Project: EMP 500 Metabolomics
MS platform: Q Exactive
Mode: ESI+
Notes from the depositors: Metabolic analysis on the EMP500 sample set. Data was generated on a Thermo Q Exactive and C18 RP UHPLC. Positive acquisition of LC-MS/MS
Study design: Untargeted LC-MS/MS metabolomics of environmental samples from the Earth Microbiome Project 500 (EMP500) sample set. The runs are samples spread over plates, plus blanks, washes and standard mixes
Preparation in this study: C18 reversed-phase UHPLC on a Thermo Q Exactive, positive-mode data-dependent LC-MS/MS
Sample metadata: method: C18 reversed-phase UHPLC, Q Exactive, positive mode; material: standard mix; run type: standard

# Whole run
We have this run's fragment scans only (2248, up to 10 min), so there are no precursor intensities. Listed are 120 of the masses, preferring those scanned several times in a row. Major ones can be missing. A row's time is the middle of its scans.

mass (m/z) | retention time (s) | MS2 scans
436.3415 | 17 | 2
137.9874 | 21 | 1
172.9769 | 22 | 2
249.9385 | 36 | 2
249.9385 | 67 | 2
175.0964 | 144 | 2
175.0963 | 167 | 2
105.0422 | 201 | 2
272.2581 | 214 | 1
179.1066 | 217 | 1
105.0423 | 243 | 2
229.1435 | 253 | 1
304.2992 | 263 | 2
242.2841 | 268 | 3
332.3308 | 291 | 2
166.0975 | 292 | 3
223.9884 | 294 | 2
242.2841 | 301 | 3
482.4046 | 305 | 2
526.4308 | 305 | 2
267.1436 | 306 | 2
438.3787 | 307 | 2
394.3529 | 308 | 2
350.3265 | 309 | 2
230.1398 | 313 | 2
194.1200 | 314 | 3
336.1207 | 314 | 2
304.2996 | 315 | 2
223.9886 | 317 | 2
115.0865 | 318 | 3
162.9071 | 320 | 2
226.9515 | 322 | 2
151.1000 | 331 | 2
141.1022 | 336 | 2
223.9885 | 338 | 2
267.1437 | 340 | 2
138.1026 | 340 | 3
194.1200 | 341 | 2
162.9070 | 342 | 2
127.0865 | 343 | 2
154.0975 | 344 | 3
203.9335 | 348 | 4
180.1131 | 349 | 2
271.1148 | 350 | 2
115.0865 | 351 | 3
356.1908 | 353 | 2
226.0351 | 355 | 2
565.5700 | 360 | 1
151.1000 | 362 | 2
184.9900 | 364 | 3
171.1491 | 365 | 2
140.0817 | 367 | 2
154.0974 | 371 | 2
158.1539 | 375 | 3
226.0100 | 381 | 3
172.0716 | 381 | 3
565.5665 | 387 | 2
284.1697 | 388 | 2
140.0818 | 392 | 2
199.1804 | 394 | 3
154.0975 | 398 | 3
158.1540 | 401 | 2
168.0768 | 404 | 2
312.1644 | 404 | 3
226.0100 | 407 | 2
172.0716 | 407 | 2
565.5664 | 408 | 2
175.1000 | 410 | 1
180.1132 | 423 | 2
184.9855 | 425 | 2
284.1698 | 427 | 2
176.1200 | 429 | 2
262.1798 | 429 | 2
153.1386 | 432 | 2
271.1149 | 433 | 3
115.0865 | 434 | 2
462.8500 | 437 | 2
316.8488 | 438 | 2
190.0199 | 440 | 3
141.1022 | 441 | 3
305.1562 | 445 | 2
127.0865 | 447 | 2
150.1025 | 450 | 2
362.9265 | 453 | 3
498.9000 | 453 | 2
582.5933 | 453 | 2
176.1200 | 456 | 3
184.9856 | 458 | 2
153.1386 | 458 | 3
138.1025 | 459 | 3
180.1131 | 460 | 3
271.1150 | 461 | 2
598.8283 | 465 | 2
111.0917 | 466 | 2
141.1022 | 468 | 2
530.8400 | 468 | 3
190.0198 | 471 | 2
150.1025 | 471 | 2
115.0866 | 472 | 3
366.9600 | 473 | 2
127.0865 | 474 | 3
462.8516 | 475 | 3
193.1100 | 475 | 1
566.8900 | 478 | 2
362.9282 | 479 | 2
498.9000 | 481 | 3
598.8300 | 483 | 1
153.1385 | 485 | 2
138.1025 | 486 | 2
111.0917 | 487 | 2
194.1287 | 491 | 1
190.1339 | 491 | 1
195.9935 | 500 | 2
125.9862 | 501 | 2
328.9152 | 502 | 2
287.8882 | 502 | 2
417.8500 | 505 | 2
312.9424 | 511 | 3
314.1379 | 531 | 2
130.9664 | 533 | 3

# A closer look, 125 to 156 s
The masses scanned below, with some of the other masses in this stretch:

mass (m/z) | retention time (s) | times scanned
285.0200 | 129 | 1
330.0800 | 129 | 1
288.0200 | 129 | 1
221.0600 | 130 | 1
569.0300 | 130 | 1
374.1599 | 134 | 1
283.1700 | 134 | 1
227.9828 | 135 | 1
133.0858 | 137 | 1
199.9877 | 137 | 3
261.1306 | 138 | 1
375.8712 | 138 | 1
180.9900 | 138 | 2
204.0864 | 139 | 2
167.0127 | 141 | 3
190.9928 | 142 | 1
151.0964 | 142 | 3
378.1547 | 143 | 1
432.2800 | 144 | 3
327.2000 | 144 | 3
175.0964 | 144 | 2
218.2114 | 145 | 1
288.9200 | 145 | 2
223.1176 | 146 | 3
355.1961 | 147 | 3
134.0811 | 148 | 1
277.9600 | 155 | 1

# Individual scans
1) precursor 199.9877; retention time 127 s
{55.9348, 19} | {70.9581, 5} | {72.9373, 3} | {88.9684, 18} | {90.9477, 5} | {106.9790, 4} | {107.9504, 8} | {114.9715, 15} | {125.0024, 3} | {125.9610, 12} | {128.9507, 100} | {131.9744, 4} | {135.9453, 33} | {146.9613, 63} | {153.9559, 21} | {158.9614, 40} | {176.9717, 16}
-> Likely inorganic or metal-containing ion. Estimated probability 0.80.

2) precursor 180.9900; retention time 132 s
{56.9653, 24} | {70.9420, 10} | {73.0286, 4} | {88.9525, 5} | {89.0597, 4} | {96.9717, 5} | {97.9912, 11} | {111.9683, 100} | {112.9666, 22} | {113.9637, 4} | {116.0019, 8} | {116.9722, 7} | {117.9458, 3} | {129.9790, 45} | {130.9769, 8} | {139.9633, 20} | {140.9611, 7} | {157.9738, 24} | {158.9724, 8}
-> Likely inorganic or metal-containing ion. Estimated probability 0.80.

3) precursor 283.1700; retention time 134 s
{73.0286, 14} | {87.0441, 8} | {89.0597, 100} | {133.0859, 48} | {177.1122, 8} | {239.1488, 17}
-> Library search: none. No confident formula. Low-mass fragments fit 133.0859 C6H13O3+, 89.0597 C4H9O2+, 87.0441 C4H7O2+, 73.0286 C3H5O2+. Often a marker: 133.0859 (polyethylene glycol unit), 89.0597 (polyethylene glycol unit); isomers are possible.

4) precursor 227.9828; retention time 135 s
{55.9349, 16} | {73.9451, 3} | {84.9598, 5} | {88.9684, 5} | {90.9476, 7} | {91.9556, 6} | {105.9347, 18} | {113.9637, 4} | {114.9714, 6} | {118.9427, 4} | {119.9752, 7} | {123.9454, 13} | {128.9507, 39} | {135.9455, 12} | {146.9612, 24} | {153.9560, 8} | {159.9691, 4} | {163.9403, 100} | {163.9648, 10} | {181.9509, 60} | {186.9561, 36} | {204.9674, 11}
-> Likely inorganic or metal-containing ion. Estimated probability 0.80.

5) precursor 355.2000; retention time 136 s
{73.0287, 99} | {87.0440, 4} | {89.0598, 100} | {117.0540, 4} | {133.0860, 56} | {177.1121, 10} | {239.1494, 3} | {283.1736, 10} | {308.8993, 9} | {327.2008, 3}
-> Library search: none. Ranked ion formulas (unconfirmed): C17H33NaO4P+, score 0.24. Low-mass fragments fit 133.0860 C6H13O3+, 89.0598 C4H9O2+, 73.0287 C3H5O2+. Often a marker: 133.0860 (polyethylene glycol unit), 89.0598 (polyethylene glycol unit); isomers are possible.

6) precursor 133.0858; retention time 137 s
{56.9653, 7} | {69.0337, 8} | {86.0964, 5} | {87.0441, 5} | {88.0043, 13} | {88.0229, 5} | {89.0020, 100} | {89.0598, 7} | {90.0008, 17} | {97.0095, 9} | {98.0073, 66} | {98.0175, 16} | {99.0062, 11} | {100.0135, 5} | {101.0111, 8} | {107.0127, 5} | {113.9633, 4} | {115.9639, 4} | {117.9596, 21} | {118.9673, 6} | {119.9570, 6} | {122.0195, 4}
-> Best ion formula, uncertain: C6H13O3+. May be an in-source fragment. Some main peaks are unassigned, so the spectrum may be mixed.

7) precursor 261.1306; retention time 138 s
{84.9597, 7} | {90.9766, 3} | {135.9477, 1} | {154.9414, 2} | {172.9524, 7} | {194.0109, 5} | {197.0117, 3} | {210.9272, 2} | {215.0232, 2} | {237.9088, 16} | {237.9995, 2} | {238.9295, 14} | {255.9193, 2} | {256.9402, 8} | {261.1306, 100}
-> The ion is C10H22NaO6+. Another ion of the same compound would help confirm this.

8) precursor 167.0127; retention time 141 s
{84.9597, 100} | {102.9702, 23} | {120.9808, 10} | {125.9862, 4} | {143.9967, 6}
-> Likely inorganic or metal-containing ion. Estimated probability 0.80.

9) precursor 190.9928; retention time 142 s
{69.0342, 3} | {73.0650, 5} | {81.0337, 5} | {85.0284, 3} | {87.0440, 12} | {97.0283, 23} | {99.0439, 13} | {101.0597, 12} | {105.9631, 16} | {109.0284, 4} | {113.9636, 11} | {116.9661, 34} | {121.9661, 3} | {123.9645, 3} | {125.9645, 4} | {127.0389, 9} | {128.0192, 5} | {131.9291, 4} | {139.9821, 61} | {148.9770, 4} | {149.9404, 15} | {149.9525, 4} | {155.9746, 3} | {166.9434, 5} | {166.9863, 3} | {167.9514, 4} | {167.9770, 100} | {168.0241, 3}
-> Likely inorganic or metal-containing ion. This scan alone may not settle the call. Estimated probability 0.78.

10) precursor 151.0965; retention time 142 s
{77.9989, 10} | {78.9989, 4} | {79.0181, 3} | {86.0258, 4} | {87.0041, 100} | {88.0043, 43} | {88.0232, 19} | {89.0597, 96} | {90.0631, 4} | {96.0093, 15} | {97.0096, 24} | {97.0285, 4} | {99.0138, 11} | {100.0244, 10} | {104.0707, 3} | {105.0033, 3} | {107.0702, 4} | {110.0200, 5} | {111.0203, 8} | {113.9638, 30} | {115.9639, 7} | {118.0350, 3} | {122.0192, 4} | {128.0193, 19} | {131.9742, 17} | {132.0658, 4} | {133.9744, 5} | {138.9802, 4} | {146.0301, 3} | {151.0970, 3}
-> The ion is C6H15O4+. Some main peaks are unassigned, so the spectrum may be mixed.

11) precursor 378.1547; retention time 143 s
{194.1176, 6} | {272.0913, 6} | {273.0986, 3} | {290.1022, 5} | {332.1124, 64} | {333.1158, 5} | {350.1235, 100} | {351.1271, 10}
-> Best ion formula, uncertain: C19H24NO7+. Estimated probability 0.75.
Peak assignments: m/z 194.1176 C11H16NO2+; m/z 272.0913 C15H14NO4+; m/z 290.1022 C15H16NO5+ (loss of C4H8O2); m/z 332.1124 C17H18NO6+ (loss of C2H6O); m/z 350.1235 C17H20NO7+ (loss of C2H4)

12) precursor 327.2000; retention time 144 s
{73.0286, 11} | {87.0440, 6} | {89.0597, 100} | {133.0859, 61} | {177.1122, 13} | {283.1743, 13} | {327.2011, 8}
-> [M+H]+ of C14H30O8, probably heptaethylene glycol, OCCOCCOCCOCCOCCOCCOCCO. Estimated probability 0.74. Likely class: Organooxygen compounds.
Chance of each structure for C14H30O8 [M+H]+: heptaethylene glycol, OCCOCCOCCOCCOCCOCCOCCO: 0.74; none of these: 0.26
Peak assignments: m/z 73.0286 C3H5O2+; m/z 87.0440 C4H7O2+; m/z 89.0597 C4H9O2+ from *CCOCCO; m/z 133.0859 C6H13O3+ from *CCOCCOCCO; m/z 177.1122 C8H17O4+ from *CCOCCOCCOCCO; m/z 283.1743 C12H27O7+ (loss of C2H4O); m/z 327.2011 C14H31O8+ precursor

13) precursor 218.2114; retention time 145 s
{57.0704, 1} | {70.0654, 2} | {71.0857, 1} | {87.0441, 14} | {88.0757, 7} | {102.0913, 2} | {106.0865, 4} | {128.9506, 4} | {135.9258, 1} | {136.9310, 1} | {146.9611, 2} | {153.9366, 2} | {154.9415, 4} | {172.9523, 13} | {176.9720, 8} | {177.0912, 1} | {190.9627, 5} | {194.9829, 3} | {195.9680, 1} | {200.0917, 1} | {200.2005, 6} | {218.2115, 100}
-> The ion is C12H28NO2+.

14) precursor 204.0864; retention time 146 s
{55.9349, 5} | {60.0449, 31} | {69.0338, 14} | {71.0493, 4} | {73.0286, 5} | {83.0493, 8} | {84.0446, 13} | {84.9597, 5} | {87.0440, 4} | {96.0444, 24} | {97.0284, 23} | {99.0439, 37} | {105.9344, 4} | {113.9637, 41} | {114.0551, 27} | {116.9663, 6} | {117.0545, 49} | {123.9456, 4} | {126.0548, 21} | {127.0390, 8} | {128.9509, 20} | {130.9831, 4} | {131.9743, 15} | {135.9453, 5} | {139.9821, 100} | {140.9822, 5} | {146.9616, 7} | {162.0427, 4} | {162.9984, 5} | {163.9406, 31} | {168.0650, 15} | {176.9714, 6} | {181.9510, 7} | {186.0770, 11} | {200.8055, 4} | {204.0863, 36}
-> Best ion formula, uncertain: C8H14NO5+. Estimated probability 0.82.
Peak assignments: m/z 60.0449 C2H6NO+; m/z 69.0338 C4H5O+; m/z 73.0286 C3H5O2+; m/z 83.0493 C5H7O+; m/z 84.0446 C4H6NO+; m/z 87.0440 C4H7O2+; m/z 96.0444 C5H6NO+; m/z 97.0284 C5H5O2+; m/z 99.0439 C5H7O2+; m/z 114.0551 C5H8NO2+ (loss of C3H6O3); m/z 117.0545 C5H9O3+ (loss of C3H5NO2); m/z 126.0548 C6H8NO2+ (loss of C2H6O3); m/z 127.0390 C6H7O3+ (loss of C2H7NO2); m/z 168.0650 C8H10NO3+ (loss of 2 H2O); m/z 186.0770 C8H12NO4+ (loss of H2O); m/z 204.0863 C8H14NO5+ precursor

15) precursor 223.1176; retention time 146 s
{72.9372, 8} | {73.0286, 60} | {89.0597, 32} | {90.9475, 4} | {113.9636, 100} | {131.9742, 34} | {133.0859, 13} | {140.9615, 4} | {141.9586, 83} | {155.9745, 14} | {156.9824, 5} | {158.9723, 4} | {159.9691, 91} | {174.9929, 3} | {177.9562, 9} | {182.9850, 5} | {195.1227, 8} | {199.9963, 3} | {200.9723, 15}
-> C9H19O6+; most likely C9H18O6 as [M+H]+. No structure assigned. Some main peaks are unassigned, so the spectrum may be mixed.

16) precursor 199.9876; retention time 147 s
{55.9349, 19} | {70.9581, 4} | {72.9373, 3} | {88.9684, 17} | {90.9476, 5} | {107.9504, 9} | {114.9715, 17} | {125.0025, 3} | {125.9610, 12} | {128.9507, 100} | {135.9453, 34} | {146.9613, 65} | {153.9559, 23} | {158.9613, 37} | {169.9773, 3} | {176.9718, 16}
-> Likely inorganic or metal-containing ion. Estimated probability 0.80.

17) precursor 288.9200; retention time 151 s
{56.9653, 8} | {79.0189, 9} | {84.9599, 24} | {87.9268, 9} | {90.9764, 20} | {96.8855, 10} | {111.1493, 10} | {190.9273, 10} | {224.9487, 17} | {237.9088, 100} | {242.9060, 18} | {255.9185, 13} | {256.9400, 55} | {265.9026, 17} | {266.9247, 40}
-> Likely inorganic or metal-containing ion. Estimated probability 0.80.

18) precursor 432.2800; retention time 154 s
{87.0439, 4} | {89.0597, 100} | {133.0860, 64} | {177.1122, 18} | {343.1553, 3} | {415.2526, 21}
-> [M+NH4]+ of C18H38O10, probably Nonaethylene glycol, OCCOCCOCCOCCOCCOCCOCCOCCOCCO. Estimated probability 0.87.
Chance of each structure for C18H38O10 [M+NH4]+: Nonaethylene glycol, OCCOCCOCCOCCOCCOCCOCCOCCOCCO: 0.87; none of these: 0.13
Peak assignments: m/z 87.0439 C4H7O2+; m/z 89.0597 C4H9O2+ from *CCOCCO; m/z 133.0860 C6H13O3+ from *CCOCCOCCO; m/z 177.1122 C8H17O4+ from *CCOCCOCCOCCO; m/z 415.2526 C18H39O10+ (loss of NH3)

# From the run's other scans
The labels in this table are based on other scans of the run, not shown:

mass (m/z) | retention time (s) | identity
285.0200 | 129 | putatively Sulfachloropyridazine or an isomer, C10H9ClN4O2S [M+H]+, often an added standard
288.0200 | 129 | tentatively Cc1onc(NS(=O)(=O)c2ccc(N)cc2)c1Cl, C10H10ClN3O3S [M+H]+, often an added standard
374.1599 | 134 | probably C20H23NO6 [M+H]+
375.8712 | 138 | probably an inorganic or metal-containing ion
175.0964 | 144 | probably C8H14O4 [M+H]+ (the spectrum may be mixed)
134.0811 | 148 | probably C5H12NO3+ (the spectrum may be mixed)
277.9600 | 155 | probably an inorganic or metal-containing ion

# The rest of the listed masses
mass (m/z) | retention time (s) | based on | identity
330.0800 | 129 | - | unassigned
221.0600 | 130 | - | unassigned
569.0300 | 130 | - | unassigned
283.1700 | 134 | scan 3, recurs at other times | unassigned (perhaps background, or a peak's tail)
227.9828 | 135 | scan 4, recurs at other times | probably an inorganic or metal-containing ion (perhaps background, or a peak's tail)
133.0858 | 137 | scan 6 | tentatively C6H13O3+ (the spectrum may be mixed)
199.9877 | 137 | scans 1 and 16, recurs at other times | probably an inorganic or metal-containing ion (perhaps background, or a peak's tail)
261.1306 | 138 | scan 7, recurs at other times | probably C10H22NaO6+ (perhaps background, or a peak's tail)
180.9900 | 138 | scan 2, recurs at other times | probably an inorganic or metal-containing ion (perhaps background, or a peak's tail)
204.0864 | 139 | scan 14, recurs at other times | tentatively C8H14NO5+ (perhaps background, or a peak's tail)
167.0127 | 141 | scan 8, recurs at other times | probably an inorganic or metal-containing ion (perhaps background, or a peak's tail)
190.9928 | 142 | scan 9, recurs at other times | probably an inorganic or metal-containing ion (perhaps background, or a peak's tail)
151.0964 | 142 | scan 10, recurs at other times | probably C6H15O4+ (the spectrum may be mixed) (perhaps background, or a peak's tail)
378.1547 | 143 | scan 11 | tentatively C19H24NO7+
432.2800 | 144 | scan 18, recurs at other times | likely Nonaethylene glycol, C18H38O10 [M+NH4]+, usually a lab contaminant (perhaps background, or a peak's tail)
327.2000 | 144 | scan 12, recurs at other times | likely heptaethylene glycol, C14H30O8 [M+H]+, usually a lab contaminant (perhaps background, or a peak's tail)
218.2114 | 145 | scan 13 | probably C12H28NO2+
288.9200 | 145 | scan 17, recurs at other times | probably an inorganic or metal-containing ion (perhaps background, or a peak's tail)
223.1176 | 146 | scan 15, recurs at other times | probably C9H18O6 [M+H]+ (the spectrum may be mixed) (perhaps background, or a peak's tail)
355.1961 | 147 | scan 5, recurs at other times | unassigned (perhaps background, or a peak's tail)